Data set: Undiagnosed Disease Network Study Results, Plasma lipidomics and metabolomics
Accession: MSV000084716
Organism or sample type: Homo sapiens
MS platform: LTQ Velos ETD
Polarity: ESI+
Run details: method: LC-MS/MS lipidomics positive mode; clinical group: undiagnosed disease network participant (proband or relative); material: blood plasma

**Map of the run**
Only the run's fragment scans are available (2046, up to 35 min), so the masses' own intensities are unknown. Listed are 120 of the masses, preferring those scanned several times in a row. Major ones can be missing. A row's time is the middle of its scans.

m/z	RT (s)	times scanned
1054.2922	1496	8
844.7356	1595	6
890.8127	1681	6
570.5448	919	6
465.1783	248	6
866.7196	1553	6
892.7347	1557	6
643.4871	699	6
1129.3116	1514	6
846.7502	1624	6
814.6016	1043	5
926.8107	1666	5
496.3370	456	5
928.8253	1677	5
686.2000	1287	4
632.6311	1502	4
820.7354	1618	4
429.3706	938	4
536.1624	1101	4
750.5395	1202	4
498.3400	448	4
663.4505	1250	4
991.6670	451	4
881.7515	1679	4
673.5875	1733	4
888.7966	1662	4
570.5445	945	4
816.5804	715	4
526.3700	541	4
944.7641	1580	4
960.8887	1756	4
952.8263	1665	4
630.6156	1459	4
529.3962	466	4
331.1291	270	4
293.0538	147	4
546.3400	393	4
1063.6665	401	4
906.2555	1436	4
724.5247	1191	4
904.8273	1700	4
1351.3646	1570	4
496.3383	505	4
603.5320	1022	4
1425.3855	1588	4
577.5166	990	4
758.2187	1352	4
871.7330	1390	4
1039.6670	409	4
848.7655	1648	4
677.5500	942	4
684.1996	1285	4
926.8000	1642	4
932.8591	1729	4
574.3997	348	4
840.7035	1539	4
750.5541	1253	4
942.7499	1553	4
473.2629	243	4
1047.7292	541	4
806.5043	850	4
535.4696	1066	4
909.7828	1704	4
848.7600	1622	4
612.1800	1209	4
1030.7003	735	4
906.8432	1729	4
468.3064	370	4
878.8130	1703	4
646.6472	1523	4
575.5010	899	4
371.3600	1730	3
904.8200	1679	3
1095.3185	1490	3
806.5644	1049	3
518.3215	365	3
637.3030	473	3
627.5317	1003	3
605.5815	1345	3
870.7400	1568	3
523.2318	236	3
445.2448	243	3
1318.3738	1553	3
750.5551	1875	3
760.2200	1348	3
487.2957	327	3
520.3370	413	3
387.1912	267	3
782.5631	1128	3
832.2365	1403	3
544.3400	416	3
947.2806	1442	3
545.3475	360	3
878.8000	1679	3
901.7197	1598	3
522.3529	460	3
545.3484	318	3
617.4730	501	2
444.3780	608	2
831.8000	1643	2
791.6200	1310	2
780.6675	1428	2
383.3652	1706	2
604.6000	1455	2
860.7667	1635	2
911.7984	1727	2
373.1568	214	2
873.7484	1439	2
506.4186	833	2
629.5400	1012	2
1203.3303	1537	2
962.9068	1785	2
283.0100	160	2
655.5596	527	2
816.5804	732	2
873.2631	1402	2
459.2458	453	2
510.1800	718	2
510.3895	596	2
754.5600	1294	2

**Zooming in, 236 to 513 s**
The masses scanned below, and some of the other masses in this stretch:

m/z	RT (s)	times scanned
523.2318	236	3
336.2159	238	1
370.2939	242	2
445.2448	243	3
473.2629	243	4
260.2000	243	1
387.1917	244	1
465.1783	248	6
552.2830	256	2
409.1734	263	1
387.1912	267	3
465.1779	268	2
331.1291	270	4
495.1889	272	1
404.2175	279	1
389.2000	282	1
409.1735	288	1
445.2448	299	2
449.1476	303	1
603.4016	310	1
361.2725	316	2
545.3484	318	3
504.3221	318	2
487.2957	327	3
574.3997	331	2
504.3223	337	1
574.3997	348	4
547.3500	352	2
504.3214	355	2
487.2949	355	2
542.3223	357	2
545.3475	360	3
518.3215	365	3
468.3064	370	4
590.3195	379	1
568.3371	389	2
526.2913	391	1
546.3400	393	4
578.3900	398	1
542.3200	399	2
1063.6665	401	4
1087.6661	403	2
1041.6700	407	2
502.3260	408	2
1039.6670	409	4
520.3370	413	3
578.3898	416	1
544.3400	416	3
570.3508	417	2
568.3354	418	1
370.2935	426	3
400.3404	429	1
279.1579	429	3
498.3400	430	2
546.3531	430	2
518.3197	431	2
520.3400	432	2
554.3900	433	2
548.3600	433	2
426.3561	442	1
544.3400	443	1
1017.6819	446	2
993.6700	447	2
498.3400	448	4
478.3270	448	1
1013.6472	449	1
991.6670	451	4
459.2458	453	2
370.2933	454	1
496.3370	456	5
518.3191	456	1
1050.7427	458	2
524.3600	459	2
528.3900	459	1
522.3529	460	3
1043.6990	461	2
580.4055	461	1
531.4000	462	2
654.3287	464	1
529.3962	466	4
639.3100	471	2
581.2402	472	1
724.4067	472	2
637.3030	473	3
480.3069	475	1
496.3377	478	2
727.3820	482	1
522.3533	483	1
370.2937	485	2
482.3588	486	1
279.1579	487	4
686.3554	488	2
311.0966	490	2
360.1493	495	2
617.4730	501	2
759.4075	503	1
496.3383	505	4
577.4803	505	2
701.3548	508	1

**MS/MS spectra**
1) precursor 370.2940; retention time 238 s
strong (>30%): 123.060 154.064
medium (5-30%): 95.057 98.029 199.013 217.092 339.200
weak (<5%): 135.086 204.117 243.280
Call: Tentative composition C21H40NO4+. A better scan would help confirm this.

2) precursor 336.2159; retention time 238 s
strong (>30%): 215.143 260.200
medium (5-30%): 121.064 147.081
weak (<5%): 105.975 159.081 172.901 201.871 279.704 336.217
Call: Likely formula C19H29NO4 ([M+H]+, ion C19H30NO4+). Confidence 0.98.
Peaks:
121.064 = C8H9O+
147.081 = C10H11O+
215.143 = C15H19O+
260.200 = C17H26NO+ loss of C2H4O3
336.217 = precursor

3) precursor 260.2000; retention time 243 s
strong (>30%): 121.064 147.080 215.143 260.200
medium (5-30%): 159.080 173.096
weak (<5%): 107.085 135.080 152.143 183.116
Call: The ion is C17H26NO+. Confidence 1.00.
Peaks:
121.064 = C8H9O+
147.080 = C10H11O+
159.080 = C11H11O+
173.096 = C12H13O+ loss of C5H13N
215.143 = C15H19O+ loss of C2H7N
260.200 = precursor

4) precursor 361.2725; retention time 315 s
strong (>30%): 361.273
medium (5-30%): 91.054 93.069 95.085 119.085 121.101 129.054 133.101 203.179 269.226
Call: The ion is C23H37O3+. Confidence 1.00.
Peaks:
91.054 = C7H7+
93.069 = C7H9+
95.085 = C7H11+
119.085 = C9H11+
121.101 = C9H13+
129.054 = C6H9O3+
133.101 = C10H13+
203.179 = C15H23+
269.226 = C20H29+ loss of C3H8O3
361.273 = precursor

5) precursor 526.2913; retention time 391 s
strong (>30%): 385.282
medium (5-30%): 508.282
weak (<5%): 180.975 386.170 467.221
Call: Tentative composition C27H45NO7P+. A better scan would help confirm this.

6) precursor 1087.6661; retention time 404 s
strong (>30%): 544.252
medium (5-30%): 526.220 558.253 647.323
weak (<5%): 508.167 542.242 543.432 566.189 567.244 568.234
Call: The ion is C56H101N2O14P2+. A better scan would help confirm this. Some main peaks are unassigned, so the spectrum may be mixed.

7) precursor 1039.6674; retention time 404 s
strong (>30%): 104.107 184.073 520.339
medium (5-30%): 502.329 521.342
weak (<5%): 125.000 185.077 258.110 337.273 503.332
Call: Tentative composition C52H101N2O14P2+. Confidence 0.84. Class: Glycerophospholipids.
Peaks:
104.107 = C5H14NO+
184.073 = C5H15NO4P+

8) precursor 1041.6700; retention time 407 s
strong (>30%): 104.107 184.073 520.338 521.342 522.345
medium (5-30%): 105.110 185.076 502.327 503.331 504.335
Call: Tentative composition C52H101N2O14P2+. What was isolated is the M+2 isotope of that ion. Confidence 0.65.

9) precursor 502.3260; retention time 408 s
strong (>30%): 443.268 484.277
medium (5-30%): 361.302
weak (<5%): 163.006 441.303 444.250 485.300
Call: Tentative composition C26H49NO6P+. A better scan would help confirm this.

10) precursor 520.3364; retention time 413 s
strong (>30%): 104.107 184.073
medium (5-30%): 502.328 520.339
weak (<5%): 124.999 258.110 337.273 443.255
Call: Lipid: LPC 18:2 (C26H50NO7P, [M+H]+).
Peaks:
104.107 = C5H14NO+
184.073 = C5H15NO4P+
502.328 = C26H49NO6P+ loss of H2O
520.339 = precursor

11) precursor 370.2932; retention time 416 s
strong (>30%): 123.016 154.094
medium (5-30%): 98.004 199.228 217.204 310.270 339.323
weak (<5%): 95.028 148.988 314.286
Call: Tentative composition C21H40NO4+. Some main peaks are unassigned, so the spectrum may be mixed.

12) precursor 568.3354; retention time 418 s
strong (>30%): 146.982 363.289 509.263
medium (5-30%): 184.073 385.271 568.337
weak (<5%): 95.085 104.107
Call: Lipid LPC 20:3 (C28H52NO7P, [M+Na]+); chains and positions are not fixed. Confidence 0.94.
Peaks:
104.107 = C5H14NO+
146.982 = C2H5NaO4P+
363.289 = C23H39O3+
509.263 = C25H43NaO7P+ loss of C3H9N
568.337 = precursor

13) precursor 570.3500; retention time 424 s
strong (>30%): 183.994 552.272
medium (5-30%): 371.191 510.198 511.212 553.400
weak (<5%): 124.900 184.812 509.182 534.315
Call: Tentative composition C30H53NO7P+. A better scan would help confirm this. Some main peaks are unassigned, so the spectrum may be mixed.

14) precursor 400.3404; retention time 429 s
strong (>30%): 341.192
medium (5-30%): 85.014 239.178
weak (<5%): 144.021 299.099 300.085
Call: Tentative composition C23H46NO4+. Some main peaks are unassigned, so the spectrum may be mixed.

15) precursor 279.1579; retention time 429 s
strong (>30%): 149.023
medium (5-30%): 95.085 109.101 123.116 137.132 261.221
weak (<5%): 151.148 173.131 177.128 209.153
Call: Likely formula C16H22O4 ([M+H]+, ion C16H23O4+). Confidence 0.95. Class: Benzene and substituted derivatives.
Peaks:
95.085 = C7H11+
109.101 = C8H13+
123.116 = C9H15+
137.132 = C10H17+
149.023 = C8H5O3+

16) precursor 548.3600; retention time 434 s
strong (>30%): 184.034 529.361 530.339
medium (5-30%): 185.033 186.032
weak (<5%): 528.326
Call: The ion is C28H53NO7P+. What was isolated is the M+2 isotope of that ion.

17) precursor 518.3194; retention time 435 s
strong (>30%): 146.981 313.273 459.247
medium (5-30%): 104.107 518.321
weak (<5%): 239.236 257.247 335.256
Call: A weak lead: LPC 16:0, C24H50NO7P, [M+Na]+. Confidence 0.64.
Peaks:
104.107 = C5H14NO+
146.981 = C2H5NaO4P+
313.273 = C19H37O3+
459.247 = C21H41NaO7P+ loss of C3H9N
518.321 = precursor

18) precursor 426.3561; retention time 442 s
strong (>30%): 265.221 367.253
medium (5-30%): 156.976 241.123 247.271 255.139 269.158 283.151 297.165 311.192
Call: Tentative composition C25H48NO4+. A better scan would help confirm this. Some main peaks are unassigned, so the spectrum may be mixed.

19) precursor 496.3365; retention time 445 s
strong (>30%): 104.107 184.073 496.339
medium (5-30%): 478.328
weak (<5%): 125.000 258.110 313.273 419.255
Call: Lipid: LPC 16:0 (C24H50NO7P, [M+H]+). The spectrum gives chain length, not branching or attachment site.
Peaks:
104.107 = C5H14NO+
184.073 = C5H15NO4P+
313.273 = C19H37O3+
478.328 = C24H49NO6P+ loss of H2O
496.339 = precursor

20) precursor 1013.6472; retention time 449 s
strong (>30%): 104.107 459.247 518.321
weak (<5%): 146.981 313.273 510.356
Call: The ion is C48H100N2NaO14P2+. Confidence 0.99.
Peaks:
104.107 = C5H14NO+

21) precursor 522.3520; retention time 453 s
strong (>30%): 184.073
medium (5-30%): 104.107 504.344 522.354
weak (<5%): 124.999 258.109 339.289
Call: [M+H]+ of LPC 18:1, C26H52NO7P (rule-based lipid annotation).
Peaks:
104.107 = C5H14NO+
184.073 = C5H15NO4P+
504.344 = C26H51NO6P+ loss of H2O
522.354 = precursor

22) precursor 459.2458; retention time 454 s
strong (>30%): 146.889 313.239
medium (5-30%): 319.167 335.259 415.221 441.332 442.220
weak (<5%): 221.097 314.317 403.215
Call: Tentative composition C21H41NaO7P+. A better scan would help confirm this.

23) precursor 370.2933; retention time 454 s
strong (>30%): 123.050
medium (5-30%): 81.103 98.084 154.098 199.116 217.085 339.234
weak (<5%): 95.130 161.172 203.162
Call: Tentative composition C21H40NO4+. Some main peaks are unassigned, so the spectrum may be mixed.

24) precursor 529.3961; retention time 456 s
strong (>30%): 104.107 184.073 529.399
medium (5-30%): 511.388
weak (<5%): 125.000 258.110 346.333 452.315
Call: Precursor loses H2O to 511.388. Tentative formulas, best first: C32H53N2O4+, score 0.57; C25H58N2O7P+, score 0.39. Top candidate: [M+H]+ of C32H52N2O4. If C32H53N2O4+: fragment formulas: 511.388 C32H51N2O3+, 104.107 C5H14NO+.

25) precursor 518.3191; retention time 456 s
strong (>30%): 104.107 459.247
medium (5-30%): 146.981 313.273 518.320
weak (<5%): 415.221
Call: Comes out with scan 19, and the two masses fit one molecule, C24H50NO7P, as [M+H]+ there and [M+Na]+ here. Probably LPC 16:0, C24H50NO7P, as [M+Na]+. Confidence 0.73.
Peaks:
104.107 = C5H14NO+
146.981 = C2H5NaO4P+
313.273 = C19H37O3+
459.247 = C21H41NaO7P+ loss of C3H9N
518.320 = precursor

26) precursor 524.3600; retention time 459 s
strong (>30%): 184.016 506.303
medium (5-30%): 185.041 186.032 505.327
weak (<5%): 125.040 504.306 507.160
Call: The ion is C26H53NO7P+. What was isolated is the M+2 isotope of that ion.

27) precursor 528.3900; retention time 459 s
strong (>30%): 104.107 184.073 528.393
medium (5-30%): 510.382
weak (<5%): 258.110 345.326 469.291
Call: Precursor loses H2O to 510.382. Small ions: 104.107 C5H14NO+. Commonly read as 104.107 (choline), though other structures fit.

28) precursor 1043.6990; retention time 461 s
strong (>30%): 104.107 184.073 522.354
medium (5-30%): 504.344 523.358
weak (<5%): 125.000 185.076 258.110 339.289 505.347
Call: Comes out with scan 21, and together they fit one molecule, C26H52NO7P, as [M+H]+ there and [2M+H]+ here. That would make the ion C52H105N2O14P2+.
Peaks:
104.107 = C5H14NO+
184.073 = C5H15NO4P+

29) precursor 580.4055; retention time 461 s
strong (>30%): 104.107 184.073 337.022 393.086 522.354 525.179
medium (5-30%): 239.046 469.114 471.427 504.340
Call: Tentative composition C28H59N3O7P+. A better scan would help confirm this. Confidence 0.72.
Peaks:
104.107 = C5H14NO+
184.073 = C5H15NO4P+
239.046 = C11H12O4P+
522.354 = C26H53NO7P+ loss of C2H6N2

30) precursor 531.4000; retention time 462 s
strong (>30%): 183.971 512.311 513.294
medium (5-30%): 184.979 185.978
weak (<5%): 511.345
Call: Tentative composition C33H55O5+. A better scan would help confirm this. Some main peaks are unassigned, so the spectrum may be mixed.

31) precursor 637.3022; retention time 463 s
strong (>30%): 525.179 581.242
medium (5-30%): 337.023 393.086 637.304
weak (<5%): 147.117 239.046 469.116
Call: Precursor loses C4H8 to 581.242. Tentative formulas, best first: C29H49O15+, score 0.73. Top candidate: [M+H]+ of C29H48O15. If C29H49O15+: fragments: 581.242 C25H41O15+, 525.179 C21H33O15+, 469.116 C17H25O15+, 393.086 C11H21O15+.

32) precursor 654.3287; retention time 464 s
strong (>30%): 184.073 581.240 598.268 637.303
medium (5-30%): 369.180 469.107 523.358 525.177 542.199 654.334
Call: Tentative composition C33H54NO8P2+. Confidence 0.62.
Peaks:
184.073 = C5H15NO4P+
369.180 = C19H30O5P+
525.177 = C25H35O8P2+
581.240 = C29H43O8P2+ loss of C4H11N
598.268 = C29H46NO8P2+ loss of C4H8
637.303 = C33H51O8P2+ loss of NH3
654.334 = precursor

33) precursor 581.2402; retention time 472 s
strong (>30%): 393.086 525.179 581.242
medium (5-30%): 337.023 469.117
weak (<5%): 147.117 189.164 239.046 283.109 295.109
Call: Precursor loses C4H8 to 525.179. Small ions: 147.117 C11H15+. Tentative formulas, best first: C29H43O8P2+, score 0.17.

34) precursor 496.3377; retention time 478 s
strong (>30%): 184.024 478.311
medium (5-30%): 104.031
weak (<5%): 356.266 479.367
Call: The ion is C24H51NO7P+. Some main peaks are unassigned, so the spectrum may be mixed.

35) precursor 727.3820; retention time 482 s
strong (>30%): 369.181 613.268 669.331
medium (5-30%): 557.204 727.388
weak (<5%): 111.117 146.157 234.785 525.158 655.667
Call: Tentative formulas, best first: C32H59N2O16+, score 0.12.

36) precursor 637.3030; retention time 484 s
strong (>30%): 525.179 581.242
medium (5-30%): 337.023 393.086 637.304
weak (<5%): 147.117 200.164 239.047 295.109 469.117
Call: Tentative composition C33H51O8P2+. This ion alone may not settle the call. Confidence 0.68.
Peaks:
337.023 = C11H15O8P2+
393.086 = C15H23O8P2+
525.179 = C25H35O8P2+
581.242 = C29H43O8P2+ loss of C4H8
637.304 = precursor

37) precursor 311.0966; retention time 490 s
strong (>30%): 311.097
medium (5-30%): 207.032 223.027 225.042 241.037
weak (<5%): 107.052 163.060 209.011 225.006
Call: Reads as siloxane background ion. Confidence 0.95.

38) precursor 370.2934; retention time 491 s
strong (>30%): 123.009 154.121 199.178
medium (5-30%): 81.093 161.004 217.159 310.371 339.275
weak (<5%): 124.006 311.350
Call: Tentative composition C21H40NO4+.

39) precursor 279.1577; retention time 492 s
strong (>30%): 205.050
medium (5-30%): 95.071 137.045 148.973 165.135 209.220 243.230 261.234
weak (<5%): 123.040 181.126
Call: The ion is C16H23O4+. A better scan would help confirm this. Some main peaks are unassigned, so the spectrum may be mixed.

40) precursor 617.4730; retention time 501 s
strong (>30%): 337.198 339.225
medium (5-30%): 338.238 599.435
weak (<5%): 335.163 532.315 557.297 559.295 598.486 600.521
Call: Tentative composition C36H66NaO6+. A better scan would help confirm this. Confidence 0.88.
Peaks:
337.198 = C17H30NaO5+

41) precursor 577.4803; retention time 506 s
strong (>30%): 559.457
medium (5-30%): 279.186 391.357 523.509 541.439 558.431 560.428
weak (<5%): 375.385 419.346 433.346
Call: Tentative composition C36H65O5+. A better scan would help confirm this. Some main peaks are unassigned, so the spectrum may be mixed.

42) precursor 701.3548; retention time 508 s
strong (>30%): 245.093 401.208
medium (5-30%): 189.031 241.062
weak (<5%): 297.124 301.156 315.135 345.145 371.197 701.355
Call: Tentative composition C35H59O10P2+. Confidence 0.75.
Peaks:
189.031 = C7H10O4P+
241.062 = C11H14O4P+
245.093 = C11H18O4P+
401.208 = C20H34O6P+
701.355 = precursor

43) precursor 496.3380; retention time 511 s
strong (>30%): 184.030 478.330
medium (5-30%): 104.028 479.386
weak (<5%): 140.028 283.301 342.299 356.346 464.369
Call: Tentative composition C24H51NO7P+. A better scan would help confirm this. Confidence 0.85.
Peaks:
478.330 = C24H49NO6P+ loss of H2O

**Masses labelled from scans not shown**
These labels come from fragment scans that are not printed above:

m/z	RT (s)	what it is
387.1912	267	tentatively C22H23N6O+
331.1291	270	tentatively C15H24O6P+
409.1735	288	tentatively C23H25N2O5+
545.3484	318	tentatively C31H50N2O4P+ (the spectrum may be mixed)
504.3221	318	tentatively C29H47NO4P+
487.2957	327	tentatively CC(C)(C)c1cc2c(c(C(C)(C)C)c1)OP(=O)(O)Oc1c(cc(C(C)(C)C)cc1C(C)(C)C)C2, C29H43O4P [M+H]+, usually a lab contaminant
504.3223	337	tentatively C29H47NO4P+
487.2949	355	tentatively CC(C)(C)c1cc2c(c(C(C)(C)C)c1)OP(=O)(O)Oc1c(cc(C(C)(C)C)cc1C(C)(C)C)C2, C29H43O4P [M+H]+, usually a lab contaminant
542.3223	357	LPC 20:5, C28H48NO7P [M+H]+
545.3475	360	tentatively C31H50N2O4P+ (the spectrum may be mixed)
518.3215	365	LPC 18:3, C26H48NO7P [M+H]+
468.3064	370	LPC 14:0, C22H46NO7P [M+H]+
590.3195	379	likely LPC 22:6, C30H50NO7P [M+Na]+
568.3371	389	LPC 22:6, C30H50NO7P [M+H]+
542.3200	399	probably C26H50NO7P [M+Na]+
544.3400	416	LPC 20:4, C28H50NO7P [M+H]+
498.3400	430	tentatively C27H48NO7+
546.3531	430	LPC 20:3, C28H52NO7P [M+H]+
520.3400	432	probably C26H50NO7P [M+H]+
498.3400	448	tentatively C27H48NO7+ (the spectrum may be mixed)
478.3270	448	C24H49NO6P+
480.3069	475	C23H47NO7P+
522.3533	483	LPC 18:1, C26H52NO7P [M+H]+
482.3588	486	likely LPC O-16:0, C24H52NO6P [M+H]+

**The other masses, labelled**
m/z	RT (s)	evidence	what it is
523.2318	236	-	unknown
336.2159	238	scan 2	probably C19H29NO4 [M+H]+
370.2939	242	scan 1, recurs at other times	tentatively C21H40NO4+ (perhaps background, or a peak's tail)
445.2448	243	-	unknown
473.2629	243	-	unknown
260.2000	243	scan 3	C17H26NO+
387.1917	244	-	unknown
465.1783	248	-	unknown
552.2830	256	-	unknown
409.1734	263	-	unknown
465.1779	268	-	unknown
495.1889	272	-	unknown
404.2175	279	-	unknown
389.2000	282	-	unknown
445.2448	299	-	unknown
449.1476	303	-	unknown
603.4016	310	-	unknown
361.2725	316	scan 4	C23H37O3+
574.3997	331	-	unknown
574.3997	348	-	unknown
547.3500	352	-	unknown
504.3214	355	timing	probably [M+NH4]+ of the molecule that gives 487.2949 (C29H43O4P), usually a lab contaminant
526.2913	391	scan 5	tentatively C27H45NO7P+
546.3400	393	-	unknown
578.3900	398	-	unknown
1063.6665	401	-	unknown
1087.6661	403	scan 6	probably C56H101N2O14P2+ (the spectrum may be mixed)
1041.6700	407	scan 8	perhaps an isotope peak of C52H101N2O14P2+
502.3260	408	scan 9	tentatively C26H49NO6P+
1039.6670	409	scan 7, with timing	probably [2M+H]+ of the molecule that gives 520.3370 (LPC 18:2)
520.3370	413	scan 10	LPC 18:2, C26H50NO7P [M+H]+
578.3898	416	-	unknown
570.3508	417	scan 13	tentatively C30H53NO7P+ (the spectrum may be mixed)
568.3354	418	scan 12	LPC 20:3, C28H52NO7P [M+Na]+
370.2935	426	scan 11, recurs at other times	tentatively C21H40NO4+ (the spectrum may be mixed) (perhaps background, or a peak's tail)
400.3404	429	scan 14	tentatively C23H46NO4+ (the spectrum may be mixed)
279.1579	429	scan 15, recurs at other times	probably C16H22O4 [M+H]+ (perhaps background, or a peak's tail)
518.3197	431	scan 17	tentatively LPC 16:0, C24H50NO7P [M+Na]+
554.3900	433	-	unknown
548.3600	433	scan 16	perhaps an isotope peak of C28H53NO7P+
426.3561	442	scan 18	tentatively C25H48NO4+ (the spectrum may be mixed)
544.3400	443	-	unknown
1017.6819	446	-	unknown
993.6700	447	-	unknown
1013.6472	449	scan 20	C48H100N2NaO14P2+
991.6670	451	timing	probably [2M+H]+ of the molecule that gives 496.3370 (LPC 16:0)
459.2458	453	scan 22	tentatively C21H41NaO7P+
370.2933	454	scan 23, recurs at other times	tentatively C21H40NO4+ (the spectrum may be mixed) (perhaps background, or a peak's tail)
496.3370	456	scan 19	LPC 16:0, C24H50NO7P [M+H]+
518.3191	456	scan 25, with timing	probably [M+Na]+ of the molecule that gives 496.3370 (LPC 16:0)
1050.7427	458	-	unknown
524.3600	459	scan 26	perhaps an isotope peak of C26H53NO7P+
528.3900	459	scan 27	unknown
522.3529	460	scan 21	LPC 18:1, C26H52NO7P [M+H]+
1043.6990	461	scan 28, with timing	probably [2M+H]+ of the molecule that gives 522.3529 (LPC 18:1)
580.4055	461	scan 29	tentatively C28H59N3O7P+
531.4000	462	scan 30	tentatively C33H55O5+ (the spectrum may be mixed)
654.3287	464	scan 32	tentatively C33H54NO8P2+
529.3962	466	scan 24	unknown
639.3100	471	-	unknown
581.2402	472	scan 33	unknown
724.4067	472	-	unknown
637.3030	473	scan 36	tentatively C33H51O8P2+
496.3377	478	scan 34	probably C24H51NO7P+ (the spectrum may be mixed)
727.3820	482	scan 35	unknown
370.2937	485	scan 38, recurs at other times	tentatively C21H40NO4+ (perhaps background, or a peak's tail)
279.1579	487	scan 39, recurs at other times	probably C16H23O4+ (the spectrum may be mixed) (perhaps background, or a peak's tail)
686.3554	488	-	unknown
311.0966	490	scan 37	probably a siloxane background ion
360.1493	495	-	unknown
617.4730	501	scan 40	tentatively C36H66NaO6+
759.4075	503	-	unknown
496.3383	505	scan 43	tentatively C24H51NO7P+
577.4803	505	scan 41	tentatively C36H65O5+ (the spectrum may be mixed)
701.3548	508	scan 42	tentatively C35H59O10P2+

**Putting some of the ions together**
- At 355 s, 2 masses probably come from one molecule, tentatively CC(C)(C)c1cc2c(c(C(C)(C)C)c1)OP(=O)(O)Oc1c(cc(C(C)(C)C)cc1C(C)(C)C)C2 (C29H43O4P), usually a lab contaminant: 487.2949 [M+H]+ and 504.3214 [M+NH4]+.
- At 413 s, 2 masses probably come from one molecule, LPC 18:2 (C26H50NO7P): 520.3370 [M+H]+ and 1039.6670 [2M+H]+.
- At 456 s, 3 masses probably come from one molecule, LPC 16:0 (C24H50NO7P): 496.3370 [M+H]+, 518.3191 [M+Na]+ and 991.6670 [2M+H]+.
- At 460 s, 2 masses probably come from one molecule, LPC 18:1 (C26H52NO7P): 522.3529 [M+H]+ and 1043.6990 [2M+H]+.